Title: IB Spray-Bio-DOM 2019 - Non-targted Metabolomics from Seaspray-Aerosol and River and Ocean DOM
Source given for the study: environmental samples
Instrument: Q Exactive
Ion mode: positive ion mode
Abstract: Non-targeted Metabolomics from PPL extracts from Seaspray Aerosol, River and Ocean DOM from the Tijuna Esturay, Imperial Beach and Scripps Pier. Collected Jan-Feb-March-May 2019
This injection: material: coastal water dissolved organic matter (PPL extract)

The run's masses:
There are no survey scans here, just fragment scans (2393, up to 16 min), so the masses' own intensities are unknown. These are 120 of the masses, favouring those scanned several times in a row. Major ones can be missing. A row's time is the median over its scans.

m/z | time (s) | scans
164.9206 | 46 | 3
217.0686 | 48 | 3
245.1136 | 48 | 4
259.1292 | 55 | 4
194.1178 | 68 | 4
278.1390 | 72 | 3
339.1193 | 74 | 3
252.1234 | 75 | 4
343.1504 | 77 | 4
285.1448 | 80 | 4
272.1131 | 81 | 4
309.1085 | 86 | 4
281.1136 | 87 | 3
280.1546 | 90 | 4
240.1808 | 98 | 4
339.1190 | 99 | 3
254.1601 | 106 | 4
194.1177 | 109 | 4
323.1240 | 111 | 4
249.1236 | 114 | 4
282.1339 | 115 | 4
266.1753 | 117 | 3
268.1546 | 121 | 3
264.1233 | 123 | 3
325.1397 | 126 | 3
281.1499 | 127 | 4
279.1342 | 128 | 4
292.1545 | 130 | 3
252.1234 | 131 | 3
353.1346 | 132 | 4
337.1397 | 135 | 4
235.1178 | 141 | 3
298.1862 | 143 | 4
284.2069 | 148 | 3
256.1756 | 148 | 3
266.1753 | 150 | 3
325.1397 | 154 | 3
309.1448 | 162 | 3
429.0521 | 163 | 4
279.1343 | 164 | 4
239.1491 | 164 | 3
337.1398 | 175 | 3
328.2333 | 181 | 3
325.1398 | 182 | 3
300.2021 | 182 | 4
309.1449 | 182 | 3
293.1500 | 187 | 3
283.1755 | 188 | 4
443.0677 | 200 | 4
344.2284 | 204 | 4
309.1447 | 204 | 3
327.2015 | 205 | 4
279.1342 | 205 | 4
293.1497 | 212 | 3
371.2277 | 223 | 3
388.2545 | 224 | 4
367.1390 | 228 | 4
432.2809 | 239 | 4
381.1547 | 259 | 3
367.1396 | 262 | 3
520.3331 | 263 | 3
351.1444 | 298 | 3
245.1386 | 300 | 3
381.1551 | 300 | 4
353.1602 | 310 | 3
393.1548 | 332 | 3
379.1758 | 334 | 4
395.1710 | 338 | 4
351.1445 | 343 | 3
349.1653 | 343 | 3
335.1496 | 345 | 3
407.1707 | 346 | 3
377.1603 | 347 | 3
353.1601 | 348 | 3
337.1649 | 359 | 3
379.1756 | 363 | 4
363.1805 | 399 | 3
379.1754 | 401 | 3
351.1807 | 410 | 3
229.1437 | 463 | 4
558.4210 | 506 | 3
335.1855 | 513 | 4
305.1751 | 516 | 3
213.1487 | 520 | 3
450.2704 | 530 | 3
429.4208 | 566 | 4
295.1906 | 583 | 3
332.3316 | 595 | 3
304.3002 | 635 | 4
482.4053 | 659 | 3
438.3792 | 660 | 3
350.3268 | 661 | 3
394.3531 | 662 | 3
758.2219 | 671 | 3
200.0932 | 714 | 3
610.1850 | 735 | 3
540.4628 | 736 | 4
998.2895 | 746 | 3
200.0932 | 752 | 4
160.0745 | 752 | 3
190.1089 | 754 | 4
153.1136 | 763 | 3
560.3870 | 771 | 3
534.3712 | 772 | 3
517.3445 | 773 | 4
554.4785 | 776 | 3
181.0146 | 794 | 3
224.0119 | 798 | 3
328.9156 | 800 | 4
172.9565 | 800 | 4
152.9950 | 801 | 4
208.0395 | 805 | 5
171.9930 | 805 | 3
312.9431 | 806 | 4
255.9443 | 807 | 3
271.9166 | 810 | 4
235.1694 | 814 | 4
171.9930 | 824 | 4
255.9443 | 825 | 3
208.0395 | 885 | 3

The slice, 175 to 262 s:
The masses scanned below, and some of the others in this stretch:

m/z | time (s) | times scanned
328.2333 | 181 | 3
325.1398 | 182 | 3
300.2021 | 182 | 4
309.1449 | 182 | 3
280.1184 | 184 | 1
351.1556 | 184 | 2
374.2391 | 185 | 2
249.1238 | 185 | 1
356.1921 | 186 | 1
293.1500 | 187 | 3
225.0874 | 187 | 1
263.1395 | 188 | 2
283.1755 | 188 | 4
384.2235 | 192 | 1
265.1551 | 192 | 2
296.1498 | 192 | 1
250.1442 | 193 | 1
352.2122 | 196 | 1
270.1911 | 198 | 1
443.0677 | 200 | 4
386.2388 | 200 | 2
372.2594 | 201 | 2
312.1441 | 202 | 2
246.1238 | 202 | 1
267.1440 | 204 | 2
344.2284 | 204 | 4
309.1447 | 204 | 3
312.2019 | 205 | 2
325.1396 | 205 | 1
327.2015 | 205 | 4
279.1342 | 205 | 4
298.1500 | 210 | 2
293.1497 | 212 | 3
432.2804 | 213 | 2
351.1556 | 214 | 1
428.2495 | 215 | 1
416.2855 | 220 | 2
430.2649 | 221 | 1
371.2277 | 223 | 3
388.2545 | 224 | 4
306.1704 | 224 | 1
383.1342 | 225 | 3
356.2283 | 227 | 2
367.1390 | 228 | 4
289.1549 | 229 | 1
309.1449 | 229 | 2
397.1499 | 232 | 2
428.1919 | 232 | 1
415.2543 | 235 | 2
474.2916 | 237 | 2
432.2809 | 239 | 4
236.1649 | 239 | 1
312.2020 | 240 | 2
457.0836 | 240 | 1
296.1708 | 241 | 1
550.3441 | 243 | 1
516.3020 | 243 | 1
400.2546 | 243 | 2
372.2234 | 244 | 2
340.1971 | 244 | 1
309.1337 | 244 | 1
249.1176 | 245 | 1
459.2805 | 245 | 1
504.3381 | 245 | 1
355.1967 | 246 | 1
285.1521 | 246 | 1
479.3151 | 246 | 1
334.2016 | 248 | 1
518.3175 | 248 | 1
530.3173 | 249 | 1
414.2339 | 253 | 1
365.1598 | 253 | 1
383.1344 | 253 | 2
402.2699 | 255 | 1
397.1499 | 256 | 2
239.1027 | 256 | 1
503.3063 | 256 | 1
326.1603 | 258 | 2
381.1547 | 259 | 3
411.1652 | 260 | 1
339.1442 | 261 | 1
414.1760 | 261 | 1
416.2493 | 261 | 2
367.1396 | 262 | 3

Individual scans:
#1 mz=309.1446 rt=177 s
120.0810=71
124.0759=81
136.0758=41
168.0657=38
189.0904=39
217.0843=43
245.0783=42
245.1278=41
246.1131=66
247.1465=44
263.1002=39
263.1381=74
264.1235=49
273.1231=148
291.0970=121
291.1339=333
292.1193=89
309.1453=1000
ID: Ion formula C15H21N2O5+; adduct and structure open. (p = 0.99).
Annotated peaks:
  120.0810 C8H10N+
  124.0759 C7H10NO+
  136.0758 C8H10NO+
  168.0657 C8H10NO3+
  189.0904 C12H13O2+
  245.1278 C14H17N2O2+ (CH2O2 + H2O lost)
  246.1131 C14H16NO3+ (CH5NO2 lost)
  264.1235 C14H18NO4+ (CH3NO lost)
  273.1231 C15H17N2O3+ (2 H2O lost)
  291.1339 C15H19N2O4+ (H2O lost)
  309.1453 precursor

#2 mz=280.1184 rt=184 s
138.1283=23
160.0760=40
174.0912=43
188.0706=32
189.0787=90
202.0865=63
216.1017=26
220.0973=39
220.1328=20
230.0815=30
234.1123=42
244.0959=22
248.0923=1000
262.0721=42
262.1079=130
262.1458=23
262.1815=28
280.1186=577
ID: Ion formula C14H18NO5+; adduct and structure open. A better scan would help confirm this. (p = 0.94).
Annotated peaks:
  174.0912 C11H12NO+
  202.0865 C12H12NO2+ (C2H6O3 lost)
  234.1123 C13H16NO3+ (CH2O2 lost)
  248.0923 C13H14NO4+ (CH4O lost)
  262.1079 C14H16NO4+ (H2O lost)
  280.1186 precursor

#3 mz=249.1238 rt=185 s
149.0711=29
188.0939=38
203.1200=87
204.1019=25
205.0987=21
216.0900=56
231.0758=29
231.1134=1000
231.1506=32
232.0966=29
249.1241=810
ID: Likely formula C13H16N2O3 ([M+H]+, ion C13H17N2O3+). (p = 0.71).
Annotated peaks:
  231.1134 C13H15N2O2+ (H2O lost)
  249.1241 precursor
Ranked candidates for C13H16N2O3 [M+H]+:
  CC1=C(N2CC2)C(=O)C(CCO)=C(N2CC2)C1=O (0.07)
  Cc1c(CO)c2c(n1C)C(=O)C=C(N(C)C)C2=O (0.07)
  other (0.86)

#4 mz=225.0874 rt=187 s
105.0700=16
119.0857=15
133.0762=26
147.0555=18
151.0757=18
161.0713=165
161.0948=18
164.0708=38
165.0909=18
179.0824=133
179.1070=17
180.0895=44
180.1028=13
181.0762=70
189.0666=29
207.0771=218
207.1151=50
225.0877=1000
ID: Likely formula C10H12N2O4 ([M+H]+, ion C10H13N2O4+). (p = 0.93).
Annotated peaks:
  105.0700 C8H9+
  119.0857 C9H11+
  133.0762 C8H9N2+ (C2H4O4 lost)
  147.0555 C8H7N2O+ (C2H6O3 lost)
  151.0757 C9H11O2+ (CH2N2O2 lost)
  161.0713 C9H9N2O+ (CH2O2 + H2O lost)
  164.0708 C9H10NO2+ (CH3NO2 lost)
  179.0824 C9H11N2O2+ (CH2O2 lost)
  180.0895 C9H12N2O2+•
  189.0666 C10H9N2O2+ (2 H2O lost)
  207.0771 C10H11N2O3+ (H2O lost)
  225.0877 precursor

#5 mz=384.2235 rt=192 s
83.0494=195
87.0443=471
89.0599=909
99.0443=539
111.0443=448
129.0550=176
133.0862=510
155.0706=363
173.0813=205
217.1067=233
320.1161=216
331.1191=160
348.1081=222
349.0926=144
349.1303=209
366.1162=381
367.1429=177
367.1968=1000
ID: Likely formula C16H30O9 ([M+NH4]+, ion C16H34NO9+). (p = 0.92).
Annotated peaks:
  83.0494 C5H7O+
  87.0443 C4H7O2+
  89.0599 C4H9O2+
  99.0443 C5H7O2+
  111.0443 C6H7O2+
  129.0550 C6H9O3+
  133.0862 C6H13O3+
  155.0706 C8H11O3+
  173.0813 C8H13O4+
  367.1968 C16H31O9+ (NH3 lost)
Ranked candidates for C16H30O9 [M+NH4]+:
  OCCOCCOCCOCCOCCOC1COC2C(O)COC12 (in silico) (0.17)
  other (0.83)

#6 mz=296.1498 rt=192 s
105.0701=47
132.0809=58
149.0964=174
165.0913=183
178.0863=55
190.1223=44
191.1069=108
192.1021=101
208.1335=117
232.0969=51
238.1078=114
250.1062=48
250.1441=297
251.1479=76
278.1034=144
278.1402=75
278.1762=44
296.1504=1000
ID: Likely formula C15H21NO5 ([M+H]+, ion C15H22NO5+). (p = 0.89).
Annotated peaks:
  105.0701 C8H9+
  132.0809 C9H10N+
  149.0964 C10H13O+
  165.0913 C10H13O2+
  178.0863 C10H12NO2+
  190.1223 C12H16NO+
  191.1069 C12H15O2+
  192.1021 C11H14NO2+
  208.1335 C12H18NO2+ (C3H4O3 lost)
  232.0969 C13H14NO3+
  238.1078 C12H16NO4+ (C3H6O lost)
  250.1441 C14H20NO3+ (CH2O2 lost)
  296.1504 precursor

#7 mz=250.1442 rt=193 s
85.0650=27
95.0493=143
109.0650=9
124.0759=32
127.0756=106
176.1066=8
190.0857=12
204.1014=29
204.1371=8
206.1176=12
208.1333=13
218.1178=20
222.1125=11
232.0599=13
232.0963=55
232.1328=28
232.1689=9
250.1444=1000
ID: Ion formula C14H20NO3+; adduct and structure open. (p = 0.99).
Annotated peaks:
  85.0650 C5H9O+
  95.0493 C6H7O+
  109.0650 C7H9O+
  124.0759 C7H10NO+
  127.0756 C7H11O2+
  176.1066 C11H14NO+ (C3H6O2 lost)
  190.0857 C11H12NO2+ (C3H8O lost)
  204.1014 C12H14NO2+ (C2H6O lost)
  206.1176 C12H16NO2+ (C2H4O lost)
  208.1333 C12H18NO2+ (C2H2O lost)
  218.1178 C13H16NO2+ (CH4O lost)
  222.1125 C12H16NO3+ (C2H4 lost)
  232.1328 C14H18NO2+ (H2O lost)
  250.1444 precursor

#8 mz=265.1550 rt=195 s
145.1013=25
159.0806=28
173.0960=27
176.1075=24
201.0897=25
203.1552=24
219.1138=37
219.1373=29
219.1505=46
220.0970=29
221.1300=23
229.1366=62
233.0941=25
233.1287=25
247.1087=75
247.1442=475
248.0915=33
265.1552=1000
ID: Ion formula C14H21N2O3+; adduct and structure open. (p = 1.00).
Annotated peaks:
  145.1013 C11H13+
  159.0806 C11H11O+
  173.0960 C12H13O+ (C2H8N2O2 lost)
  176.1075 C11H14NO+ (C3H7NO2 lost)
  203.1552 C13H19N2+ (CH2O3 lost)
  219.1138 C12H15N2O2+ (C2H6O lost)
  220.0970 C12H14NO3+ (C2H7N lost)
  233.1287 C13H17N2O2+ (CH4O lost)
  247.1442 C14H19N2O2+ (H2O lost)
  265.1552 precursor

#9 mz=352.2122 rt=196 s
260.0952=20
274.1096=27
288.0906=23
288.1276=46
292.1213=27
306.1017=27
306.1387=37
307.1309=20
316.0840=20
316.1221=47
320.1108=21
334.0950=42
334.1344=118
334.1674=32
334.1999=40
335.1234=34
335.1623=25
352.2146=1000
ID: No confident formula. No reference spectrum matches.

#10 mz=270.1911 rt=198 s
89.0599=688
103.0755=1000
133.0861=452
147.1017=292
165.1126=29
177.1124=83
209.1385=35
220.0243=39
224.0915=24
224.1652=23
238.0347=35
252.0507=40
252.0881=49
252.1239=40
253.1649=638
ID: [M+NH4]+ of C11H24O6: 2,5,8,11,14-Pentaoxahexadecan-16-ol, COCCOCCOCCOCCOCCO. (p = 0.95). Class: Organooxygen compounds.
Annotated peaks:
  89.0599 C4H9O2+
  103.0755 C5H11O2+ (piece *CCOCCOC)
  133.0861 C6H13O3+
  147.1017 C7H15O3+ (piece *CCOCCOCCOC)
  177.1124 C8H17O4+
  253.1649 C11H25O6+ (NH3 lost)
Ranked candidates for C11H24O6 [M+NH4]+:
  2,5,8,11,14-Pentaoxahexadecan-16-ol, COCCOCCOCCOCCOCCO (0.95)
  other (0.05)

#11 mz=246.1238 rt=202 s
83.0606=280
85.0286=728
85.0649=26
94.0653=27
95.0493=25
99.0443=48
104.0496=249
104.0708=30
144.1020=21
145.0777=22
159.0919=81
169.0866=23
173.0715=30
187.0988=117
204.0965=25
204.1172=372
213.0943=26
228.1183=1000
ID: [M+H]+ of C13H15N3O2: 4-Acetamidoantipyrine, CC(=O)Nc1c(C)n(C)n(-c2ccccc2)c1=O. (p = 0.93).
Annotated peaks:
  83.0606 C4H7N2+
  85.0286 C4H5O2+
  99.0443 C5H7O2+
  104.0496 C7H6N+
  159.0919 C10H11N2+ (C3H5NO2 lost)
  187.0988 C12H13NO+•
Ranked candidates for C13H15N3O2 [M+H]+:
  4-Acetamidoantipyrine, CC(=O)Nc1c(C)n(C)n(-c2ccccc2)c1=O (0.93)
  other (0.07)

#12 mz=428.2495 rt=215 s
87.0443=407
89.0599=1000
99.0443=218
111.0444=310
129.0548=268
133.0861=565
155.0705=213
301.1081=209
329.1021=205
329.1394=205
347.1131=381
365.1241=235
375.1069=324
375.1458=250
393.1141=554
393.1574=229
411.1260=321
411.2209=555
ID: Likely formula C18H34O10 ([M+NH4]+, ion C18H38NO10+).

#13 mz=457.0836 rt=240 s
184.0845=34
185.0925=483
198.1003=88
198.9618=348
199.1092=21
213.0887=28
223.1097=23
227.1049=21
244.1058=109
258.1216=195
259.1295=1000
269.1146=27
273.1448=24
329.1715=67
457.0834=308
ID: No confident formula. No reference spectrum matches.

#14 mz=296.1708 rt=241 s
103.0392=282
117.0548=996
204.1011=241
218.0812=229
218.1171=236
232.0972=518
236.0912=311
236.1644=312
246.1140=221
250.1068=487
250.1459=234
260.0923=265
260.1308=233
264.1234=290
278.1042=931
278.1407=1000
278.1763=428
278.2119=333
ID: Ion formula C12H26NO7+; adduct and structure open. A better scan would help confirm this.

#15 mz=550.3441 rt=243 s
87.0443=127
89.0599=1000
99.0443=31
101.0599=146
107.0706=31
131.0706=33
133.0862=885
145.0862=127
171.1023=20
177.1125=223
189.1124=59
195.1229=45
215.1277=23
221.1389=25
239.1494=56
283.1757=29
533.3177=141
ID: Tentatively OCCOCCOCCOCC(COCCOCCO)(COCCOCCO)COCCOCCO or a related isomer (C23H48O13, [M+NH4]+). (p = 0.52).
Annotated peaks:
  87.0443 C4H7O2+
  89.0599 C4H9O2+
  101.0599 C5H9O2+
  133.0862 C6H13O3+
  145.0862 C7H13O3+
  177.1125 C8H17O4+
  189.1124 C9H17O4+
  195.1229 C8H19O5+
  239.1494 C10H23O6+
  533.3177 C23H49O13+ (NH3 lost)

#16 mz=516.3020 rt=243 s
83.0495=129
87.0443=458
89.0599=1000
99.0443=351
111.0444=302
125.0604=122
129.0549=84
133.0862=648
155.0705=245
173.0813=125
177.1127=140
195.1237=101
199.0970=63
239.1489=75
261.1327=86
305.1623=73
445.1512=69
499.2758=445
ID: Ion formula probably C22H46NO12+. (p = 0.69).
Annotated peaks:
  83.0495 C5H7O+
  87.0443 C4H7O2+
  89.0599 C4H9O2+
  99.0443 C5H7O2+
  111.0444 C6H7O2+
  125.0604 C7H9O2+
  129.0549 C6H9O3+
  133.0862 C6H13O3+
  155.0705 C8H11O3+
  173.0813 C8H13O4+
  177.1127 C8H17O4+
  195.1237 C8H19O5+
  199.0970 C10H15O4+
  239.1489 C10H23O6+
  261.1327 C12H21O6+
  499.2758 C22H43O12+ (NH3 lost)
Ranked candidates for C22H42O12 [M+NH4]+:
  OCCOCCOCCOCCOC1COC2C(OCCOCCOCCOCCO)COC12 (0.28)
  O=C(CCCCC(=O)OCCOCCOCCOCCO)OCCOCCOCCOCCO (0.06)
  OCCOCCOCCOCCOCCOC1COC2C(OCCOCCOCCO)COC12 (in silico) (0.03)
  other (0.63)

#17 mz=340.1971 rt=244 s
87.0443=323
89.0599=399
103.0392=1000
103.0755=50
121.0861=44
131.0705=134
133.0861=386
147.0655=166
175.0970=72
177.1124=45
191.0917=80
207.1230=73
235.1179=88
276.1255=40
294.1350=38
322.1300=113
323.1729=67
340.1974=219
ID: [M+NH4]+ of C14H26O8; best candidate, uncertain: 1,4,7,10,13,16,19-heptaoxacyclohenicosan-2-one, O=C1COCCOCCOCCOCCOCCOCCO1. (p = 0.63).
Annotated peaks:
  87.0443 C4H7O2+
  89.0599 C4H9O2+
  103.0392 C4H7O3+
  103.0755 C5H11O2+
  121.0861 C5H13O3+
  131.0705 C6H11O3+
  133.0861 C6H13O3+
  147.0655 C6H11O4+
  175.0970 C8H15O4+
  177.1124 C8H17O4+
  191.0917 C8H15O5+
  207.1230 C9H19O5+
  235.1179 C10H19O6+
  340.1974 precursor
Ranked candidates for C14H26O8 [M+NH4]+:
  1,4,7,10,13,16,19-heptaoxacyclohenicosan-2-one, O=C1COCCOCCOCCOCCOCCOCCO1 (0.63)
  other (0.37)

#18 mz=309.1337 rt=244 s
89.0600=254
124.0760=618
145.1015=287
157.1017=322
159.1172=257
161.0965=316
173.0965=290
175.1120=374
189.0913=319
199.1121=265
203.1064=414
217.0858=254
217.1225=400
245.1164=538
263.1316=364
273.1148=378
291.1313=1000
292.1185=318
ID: Likely formula C16H20O6 ([M+H]+, ion C16H21O6+). (p = 0.88).
Annotated peaks:
  89.0600 C4H9O2+
  145.1015 C11H13+
  157.1017 C12H13+
  159.1172 C12H15+
  161.0965 C11H13O+
  173.0965 C12H13O+
  175.1120 C12H15O+
  189.0913 C12H13O2+
  199.1121 C14H15O+
  203.1064 C13H15O2+
  217.0858 C13H13O3+ (C3H8O3 lost)
  217.1225 C14H17O2+ (C2H4O4 lost)
Ranked candidates for C16H20O6 [M+H]+:
  Cornexistin, CC=C1CC2=C(C(=O)OC2=O)C(CCC)C(O)C(=O)CC1O (0.39)
  other (0.61)

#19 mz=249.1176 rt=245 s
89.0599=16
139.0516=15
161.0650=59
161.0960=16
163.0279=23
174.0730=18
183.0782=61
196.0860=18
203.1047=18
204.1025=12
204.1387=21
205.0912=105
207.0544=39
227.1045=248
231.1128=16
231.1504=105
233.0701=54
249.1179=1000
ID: By mass alone: 89.0599 C4H9O2+. No confident formula. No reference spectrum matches.

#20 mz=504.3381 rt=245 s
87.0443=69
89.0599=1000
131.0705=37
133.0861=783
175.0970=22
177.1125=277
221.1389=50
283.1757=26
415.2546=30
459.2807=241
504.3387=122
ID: [M+NH4]+ of C22H46O11; best candidate, uncertain: CCOCCOCCOCCOCCOCCOCCOCCOCCOCCOCCO. (p = 0.64). Class: Organooxygen compounds.
Annotated peaks:
  87.0443 C4H7O2+
  89.0599 C4H9O2+
  133.0861 C6H13O3+
  177.1125 C8H17O4+
  221.1389 C10H21O5+
  459.2807 C20H43O11+ (C2H7N lost)
  504.3387 precursor
Ranked candidates for C22H46O11 [M+NH4]+:
  CCOCCOCCOCCOCCOCCOCCOCCOCCOCCOCCO (0.64)
  OCCOCCOCCOCCOCCCCOCCOCCOCCOCCOCCO (0.03)
  other (0.33)

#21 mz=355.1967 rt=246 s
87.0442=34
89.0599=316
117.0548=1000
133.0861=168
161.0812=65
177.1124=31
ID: [M+H]+ of C15H30O9; best candidate, uncertain: COC(=O)COCCOCCOCCOCCOCCOCCO. (p = 0.62). Class: Carboxylic acids and derivatives.
Annotated peaks:
  89.0599 C4H9O2+
  117.0548 C5H9O3+
  133.0861 C6H13O3+
  161.0812 C7H13O4+
Ranked candidates for C15H30O9 [M+H]+:
  COC(=O)COCCOCCOCCOCCOCCOCCO (0.62)
  other (0.38)

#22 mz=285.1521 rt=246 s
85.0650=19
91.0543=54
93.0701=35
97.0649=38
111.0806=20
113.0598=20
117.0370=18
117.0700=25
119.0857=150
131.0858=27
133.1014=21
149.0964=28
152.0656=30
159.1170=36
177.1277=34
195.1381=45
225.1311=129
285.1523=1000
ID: Ion formula probably C15H25O3S+. (p = 0.85).
Annotated peaks:
  85.0650 C5H9O+
  91.0543 C7H7+
  93.0701 C7H9+
  97.0649 C6H9O+
  111.0806 C7H11O+
  113.0598 C6H9O2+
  117.0370 C5H9OS+
  117.0700 C9H9+
  119.0857 C9H11+
  131.0858 C10H11+
  133.1014 C10H13+
  149.0964 C10H13O+
  152.0656 C9H12S+•
  159.1170 C12H15+
  177.1277 C12H17O+
  195.1381 C12H19O2+ (C3H6OS lost)
  225.1311 C13H21OS+ (C2H4O2 lost)
  285.1523 precursor

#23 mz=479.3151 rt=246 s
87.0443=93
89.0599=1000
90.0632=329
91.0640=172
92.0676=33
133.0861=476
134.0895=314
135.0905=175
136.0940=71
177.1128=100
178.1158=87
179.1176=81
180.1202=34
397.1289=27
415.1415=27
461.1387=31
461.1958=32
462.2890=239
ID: Losses from the precursor: NH3 to 462.2890. By mass alone: 133.0861 C6H13O3+, 89.0599 C4H9O2+, 87.0443 C4H7O2+. Often a marker: 133.0861 (polyethylene glycol unit), 89.0599 (polyethylene glycol unit); isomers are possible. No confident formula. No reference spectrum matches.

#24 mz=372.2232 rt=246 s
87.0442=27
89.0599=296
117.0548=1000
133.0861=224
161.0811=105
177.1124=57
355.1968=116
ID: Appears at about the same time as scan 21, and the two masses fit one molecule, C15H30O9, as [M+H]+ there and [M+NH4]+ here. Likely COC(=O)COCCOCCOCCOCCOCCOCCO (C15H30O9, [M+NH4]+). (p = 0.73).
Annotated peaks:
  89.0599 C4H9O2+ (piece *CCOCCO)
  117.0548 C5H9O3+
  133.0861 C6H13O3+ (piece *CCOCCOCCO)
  161.0811 C7H13O4+
  177.1124 C8H17O4+ (piece *CCOCCOCCOCCO)
  355.1968 C15H31O9+ (NH3 lost)
Ranked candidates for C15H30O9 [M+NH4]+:
  COC(=O)COCCOCCOCCOCCOCCOCCO (0.73)
  O=C(O)CCOCCOCCOCCOCCOCCOCCO (0.05)
  other (0.22)

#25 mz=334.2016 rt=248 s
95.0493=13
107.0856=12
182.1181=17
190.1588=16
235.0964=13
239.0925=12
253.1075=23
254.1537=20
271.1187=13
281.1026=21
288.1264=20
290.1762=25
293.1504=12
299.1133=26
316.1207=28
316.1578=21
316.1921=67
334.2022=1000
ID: Likely formula C19H27NO4 ([M+H]+, ion C19H28NO4+).

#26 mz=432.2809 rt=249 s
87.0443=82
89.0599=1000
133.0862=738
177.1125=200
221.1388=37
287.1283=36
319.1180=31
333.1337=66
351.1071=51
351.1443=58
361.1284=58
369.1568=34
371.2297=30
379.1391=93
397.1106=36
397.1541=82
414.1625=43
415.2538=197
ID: [M+NH4]+ of C18H38O10; best candidate, uncertain: Nonaethylene glycol, OCCOCCOCCOCCOCCOCCOCCOCCOCCO. (p = 0.69). Class: Organooxygen compounds.
Annotated peaks:
  87.0443 C4H7O2+
  89.0599 C4H9O2+
  133.0862 C6H13O3+
  177.1125 C8H17O4+
  415.2538 C18H39O10+ (NH3 lost)
Ranked candidates for C18H38O10 [M+NH4]+:
  Nonaethylene glycol, OCCOCCOCCOCCOCCOCCOCCOCCOCCO (0.69)
  other (0.31)

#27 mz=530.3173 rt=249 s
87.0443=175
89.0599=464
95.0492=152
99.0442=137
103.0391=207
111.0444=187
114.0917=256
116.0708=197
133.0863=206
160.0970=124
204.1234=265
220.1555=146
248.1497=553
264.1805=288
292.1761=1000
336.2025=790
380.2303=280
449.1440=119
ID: Ion formula probably C23H48NO12+. (p = 0.64).
Annotated peaks:
  87.0443 C4H7O2+
  89.0599 C4H9O2+
  95.0492 C6H7O+
  99.0442 C5H7O2+
  103.0391 C4H7O3+
  111.0444 C6H7O2+
  114.0917 C6H12NO+
  116.0708 C5H10NO2+
  133.0863 C6H13O3+
  160.0970 C7H14NO3+
  204.1234 C9H18NO4+
  220.1555 C10H22NO4+
  248.1497 C11H22NO5+
  264.1805 C12H26NO5+
  292.1761 C13H26NO6+
  336.2025 C15H30NO7+

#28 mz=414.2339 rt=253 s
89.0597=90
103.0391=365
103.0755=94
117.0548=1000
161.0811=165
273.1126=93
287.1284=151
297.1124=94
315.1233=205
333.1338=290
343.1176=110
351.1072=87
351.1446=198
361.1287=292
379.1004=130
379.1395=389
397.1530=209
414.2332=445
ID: Tentatively COC(=O)CCOCCOCCOCCOCCOCCOCC(=O)OC or a related isomer (C17H32O10, [M+NH4]+).

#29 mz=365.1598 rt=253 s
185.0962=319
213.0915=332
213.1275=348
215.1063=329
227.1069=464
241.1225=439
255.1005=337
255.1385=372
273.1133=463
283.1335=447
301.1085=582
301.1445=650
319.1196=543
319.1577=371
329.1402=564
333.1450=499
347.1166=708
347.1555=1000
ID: Losses from the precursor: CH2O2 + H2O to 301.1445, C6H12O6 to 185.0962. No confident formula. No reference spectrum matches.

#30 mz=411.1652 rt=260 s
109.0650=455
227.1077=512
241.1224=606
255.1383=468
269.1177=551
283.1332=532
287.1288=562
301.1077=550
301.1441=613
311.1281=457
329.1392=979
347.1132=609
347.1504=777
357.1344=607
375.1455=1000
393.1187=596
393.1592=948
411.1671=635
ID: Ion formula C20H27O9+; adduct and structure open. (p = 1.00).
Annotated peaks:
  109.0650 C7H9O+
  227.1077 C15H15O2+
  241.1224 C16H17O2+
  255.1383 C17H19O2+
  269.1177 C17H17O3+
  283.1332 C18H19O3+
  287.1288 C17H19O4+
  301.1077 C17H17O5+
  301.1441 C18H21O4+
  311.1281 C19H19O4+
  329.1392 C19H21O5+
  347.1132 C18H19O7+
  357.1344 C20H21O6+ (3 H2O lost)
  411.1671 precursor

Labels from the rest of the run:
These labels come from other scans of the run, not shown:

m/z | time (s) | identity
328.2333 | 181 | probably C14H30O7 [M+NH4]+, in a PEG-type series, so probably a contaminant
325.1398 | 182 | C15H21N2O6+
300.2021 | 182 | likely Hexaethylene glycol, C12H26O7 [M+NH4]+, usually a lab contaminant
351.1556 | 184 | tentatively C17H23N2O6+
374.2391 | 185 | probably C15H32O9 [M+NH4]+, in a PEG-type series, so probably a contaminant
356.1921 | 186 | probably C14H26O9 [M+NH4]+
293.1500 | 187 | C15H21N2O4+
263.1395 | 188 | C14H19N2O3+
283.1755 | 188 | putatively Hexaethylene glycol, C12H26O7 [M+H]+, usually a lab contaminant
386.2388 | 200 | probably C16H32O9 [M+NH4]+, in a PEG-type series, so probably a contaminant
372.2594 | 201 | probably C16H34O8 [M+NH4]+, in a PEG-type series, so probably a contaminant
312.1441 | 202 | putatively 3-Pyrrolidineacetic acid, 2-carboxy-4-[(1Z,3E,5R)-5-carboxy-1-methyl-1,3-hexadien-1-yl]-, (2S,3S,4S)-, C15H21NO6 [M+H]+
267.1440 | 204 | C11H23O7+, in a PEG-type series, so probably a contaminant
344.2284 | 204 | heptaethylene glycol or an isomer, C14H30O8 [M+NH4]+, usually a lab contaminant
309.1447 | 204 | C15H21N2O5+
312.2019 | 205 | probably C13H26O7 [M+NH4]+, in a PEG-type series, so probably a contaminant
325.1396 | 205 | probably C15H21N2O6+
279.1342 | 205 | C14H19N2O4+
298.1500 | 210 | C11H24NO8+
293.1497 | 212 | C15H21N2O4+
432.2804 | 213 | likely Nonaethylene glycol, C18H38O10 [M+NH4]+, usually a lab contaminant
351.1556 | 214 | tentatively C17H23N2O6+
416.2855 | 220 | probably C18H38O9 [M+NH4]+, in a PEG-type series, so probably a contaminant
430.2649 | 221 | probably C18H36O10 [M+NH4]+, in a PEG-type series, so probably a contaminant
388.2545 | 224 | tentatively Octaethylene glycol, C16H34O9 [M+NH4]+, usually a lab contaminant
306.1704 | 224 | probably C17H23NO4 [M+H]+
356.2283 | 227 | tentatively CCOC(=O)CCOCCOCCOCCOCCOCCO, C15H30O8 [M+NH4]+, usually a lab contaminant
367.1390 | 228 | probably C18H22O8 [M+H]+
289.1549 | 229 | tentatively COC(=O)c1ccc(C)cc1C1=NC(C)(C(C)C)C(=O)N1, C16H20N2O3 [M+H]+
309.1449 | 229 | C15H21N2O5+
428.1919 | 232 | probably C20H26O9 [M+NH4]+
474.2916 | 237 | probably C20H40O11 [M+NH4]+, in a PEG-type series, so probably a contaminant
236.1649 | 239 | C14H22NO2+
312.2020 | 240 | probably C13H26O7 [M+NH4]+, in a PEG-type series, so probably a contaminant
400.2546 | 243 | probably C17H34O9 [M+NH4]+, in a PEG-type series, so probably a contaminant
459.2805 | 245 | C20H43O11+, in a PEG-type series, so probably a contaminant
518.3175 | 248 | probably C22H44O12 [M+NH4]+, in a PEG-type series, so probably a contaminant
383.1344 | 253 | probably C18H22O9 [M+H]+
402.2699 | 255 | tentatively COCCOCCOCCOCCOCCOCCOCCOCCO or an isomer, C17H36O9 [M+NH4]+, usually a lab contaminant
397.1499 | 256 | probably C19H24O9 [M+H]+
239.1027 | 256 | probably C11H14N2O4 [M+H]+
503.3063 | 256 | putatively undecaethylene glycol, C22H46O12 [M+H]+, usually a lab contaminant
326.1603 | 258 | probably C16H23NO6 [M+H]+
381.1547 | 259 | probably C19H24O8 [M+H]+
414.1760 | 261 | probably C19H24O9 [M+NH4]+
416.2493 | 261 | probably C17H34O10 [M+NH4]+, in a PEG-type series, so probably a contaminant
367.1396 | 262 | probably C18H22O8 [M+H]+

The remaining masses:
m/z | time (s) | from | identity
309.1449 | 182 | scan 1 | C15H21N2O5+
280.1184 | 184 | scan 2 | probably C14H18NO5+
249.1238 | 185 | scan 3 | probably C13H16N2O3 [M+H]+
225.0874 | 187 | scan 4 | probably C10H12N2O4 [M+H]+
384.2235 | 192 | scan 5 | probably C16H30O9 [M+NH4]+, in a PEG-type series, so probably a contaminant
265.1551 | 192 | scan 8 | C14H21N2O3+
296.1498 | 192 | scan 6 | probably C15H21NO5 [M+H]+
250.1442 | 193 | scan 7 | C14H20NO3+
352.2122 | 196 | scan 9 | unlabelled
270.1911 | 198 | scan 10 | 2,5,8,11,14-Pentaoxahexadecan-16-ol, C11H24O6 [M+NH4]+, usually a lab contaminant
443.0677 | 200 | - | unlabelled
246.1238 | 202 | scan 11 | 4-Acetamidoantipyrine, C13H15N3O2 [M+H]+
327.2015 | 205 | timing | probably [M+H]+ of the molecule that gives 344.2284 (heptaethylene glycol or an isomer), usually a lab contaminant
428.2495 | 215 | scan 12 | probably C18H34O10 [M+NH4]+, in a PEG-type series, so probably a contaminant
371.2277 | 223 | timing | probably [M+H]+ of the molecule that gives 388.2545 (tentatively Octaethylene glycol), usually a lab contaminant
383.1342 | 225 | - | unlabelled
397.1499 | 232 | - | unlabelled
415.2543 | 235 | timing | probably [M+H]+ of the molecule that gives 432.2809 (tentatively Nonaethylene glycol), usually a lab contaminant
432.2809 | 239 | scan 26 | tentatively Nonaethylene glycol, C18H38O10 [M+NH4]+, usually a lab contaminant
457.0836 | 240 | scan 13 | unlabelled
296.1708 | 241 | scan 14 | probably C12H26NO7+, in a PEG-type series, so probably a contaminant
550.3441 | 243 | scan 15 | tentatively OCCOCCOCCOCC(COCCOCCO)(COCCOCCO)COCCOCCO or an isomer, C23H48O13 [M+NH4]+, usually a lab contaminant
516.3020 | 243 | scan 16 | tentatively C22H46NO12+, in a PEG-type series, so probably a contaminant
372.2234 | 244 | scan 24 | likely COC(=O)COCCOCCOCCOCCOCCOCCO, C15H30O9 [M+NH4]+, usually a lab contaminant
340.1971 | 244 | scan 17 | tentatively 1,4,7,10,13,16,19-heptaoxacyclohenicosan-2-one, C14H26O8 [M+NH4]+, usually a lab contaminant
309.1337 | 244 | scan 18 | probably C16H20O6 [M+H]+
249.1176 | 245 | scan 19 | unlabelled
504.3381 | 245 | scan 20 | tentatively CCOCCOCCOCCOCCOCCOCCOCCOCCOCCOCCO, C22H46O11 [M+NH4]+, usually a lab contaminant
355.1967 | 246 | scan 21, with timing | probably [M+H]+ of the molecule that gives 372.2234 (likely COC(=O)COCCOCCOCCOCCOCCOCCO), usually a lab contaminant
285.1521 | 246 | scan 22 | tentatively C15H25O3S+
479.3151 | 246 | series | likely a PEG-type polymer or detergent, one of a series with steps of C2H4O
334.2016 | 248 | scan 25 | probably C19H27NO4 [M+H]+
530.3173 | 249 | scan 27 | tentatively C23H48NO12+
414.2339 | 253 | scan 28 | tentatively COC(=O)CCOCCOCCOCCOCCOCCOCC(=O)OC or an isomer, C17H32O10 [M+NH4]+, usually a lab contaminant
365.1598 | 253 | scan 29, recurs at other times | unlabelled (perhaps background, or a peak's tail)
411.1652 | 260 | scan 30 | C20H27O9+
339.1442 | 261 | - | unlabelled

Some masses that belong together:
- At 204 s, 2 masses probably come from one molecule, heptaethylene glycol or an isomer (C14H30O8), usually a lab contaminant: 344.2284 [M+NH4]+ and 327.2015 [M+H]+.
- At 224 s, 2 masses probably come from one molecule, tentatively Octaethylene glycol (C16H34O9), usually a lab contaminant: 388.2545 [M+NH4]+ and 371.2277 [M+H]+.
- At 239 s, 2 masses probably come from one molecule, tentatively Nonaethylene glycol (C18H38O10), usually a lab contaminant: 432.2809 [M+NH4]+ and 415.2543 [M+H]+.
- At 244 s, 2 masses probably come from one molecule, likely COC(=O)COCCOCCOCCOCCOCCOCCO (C15H30O9), usually a lab contaminant: 372.2234 [M+NH4]+ and 355.1967 [M+H]+.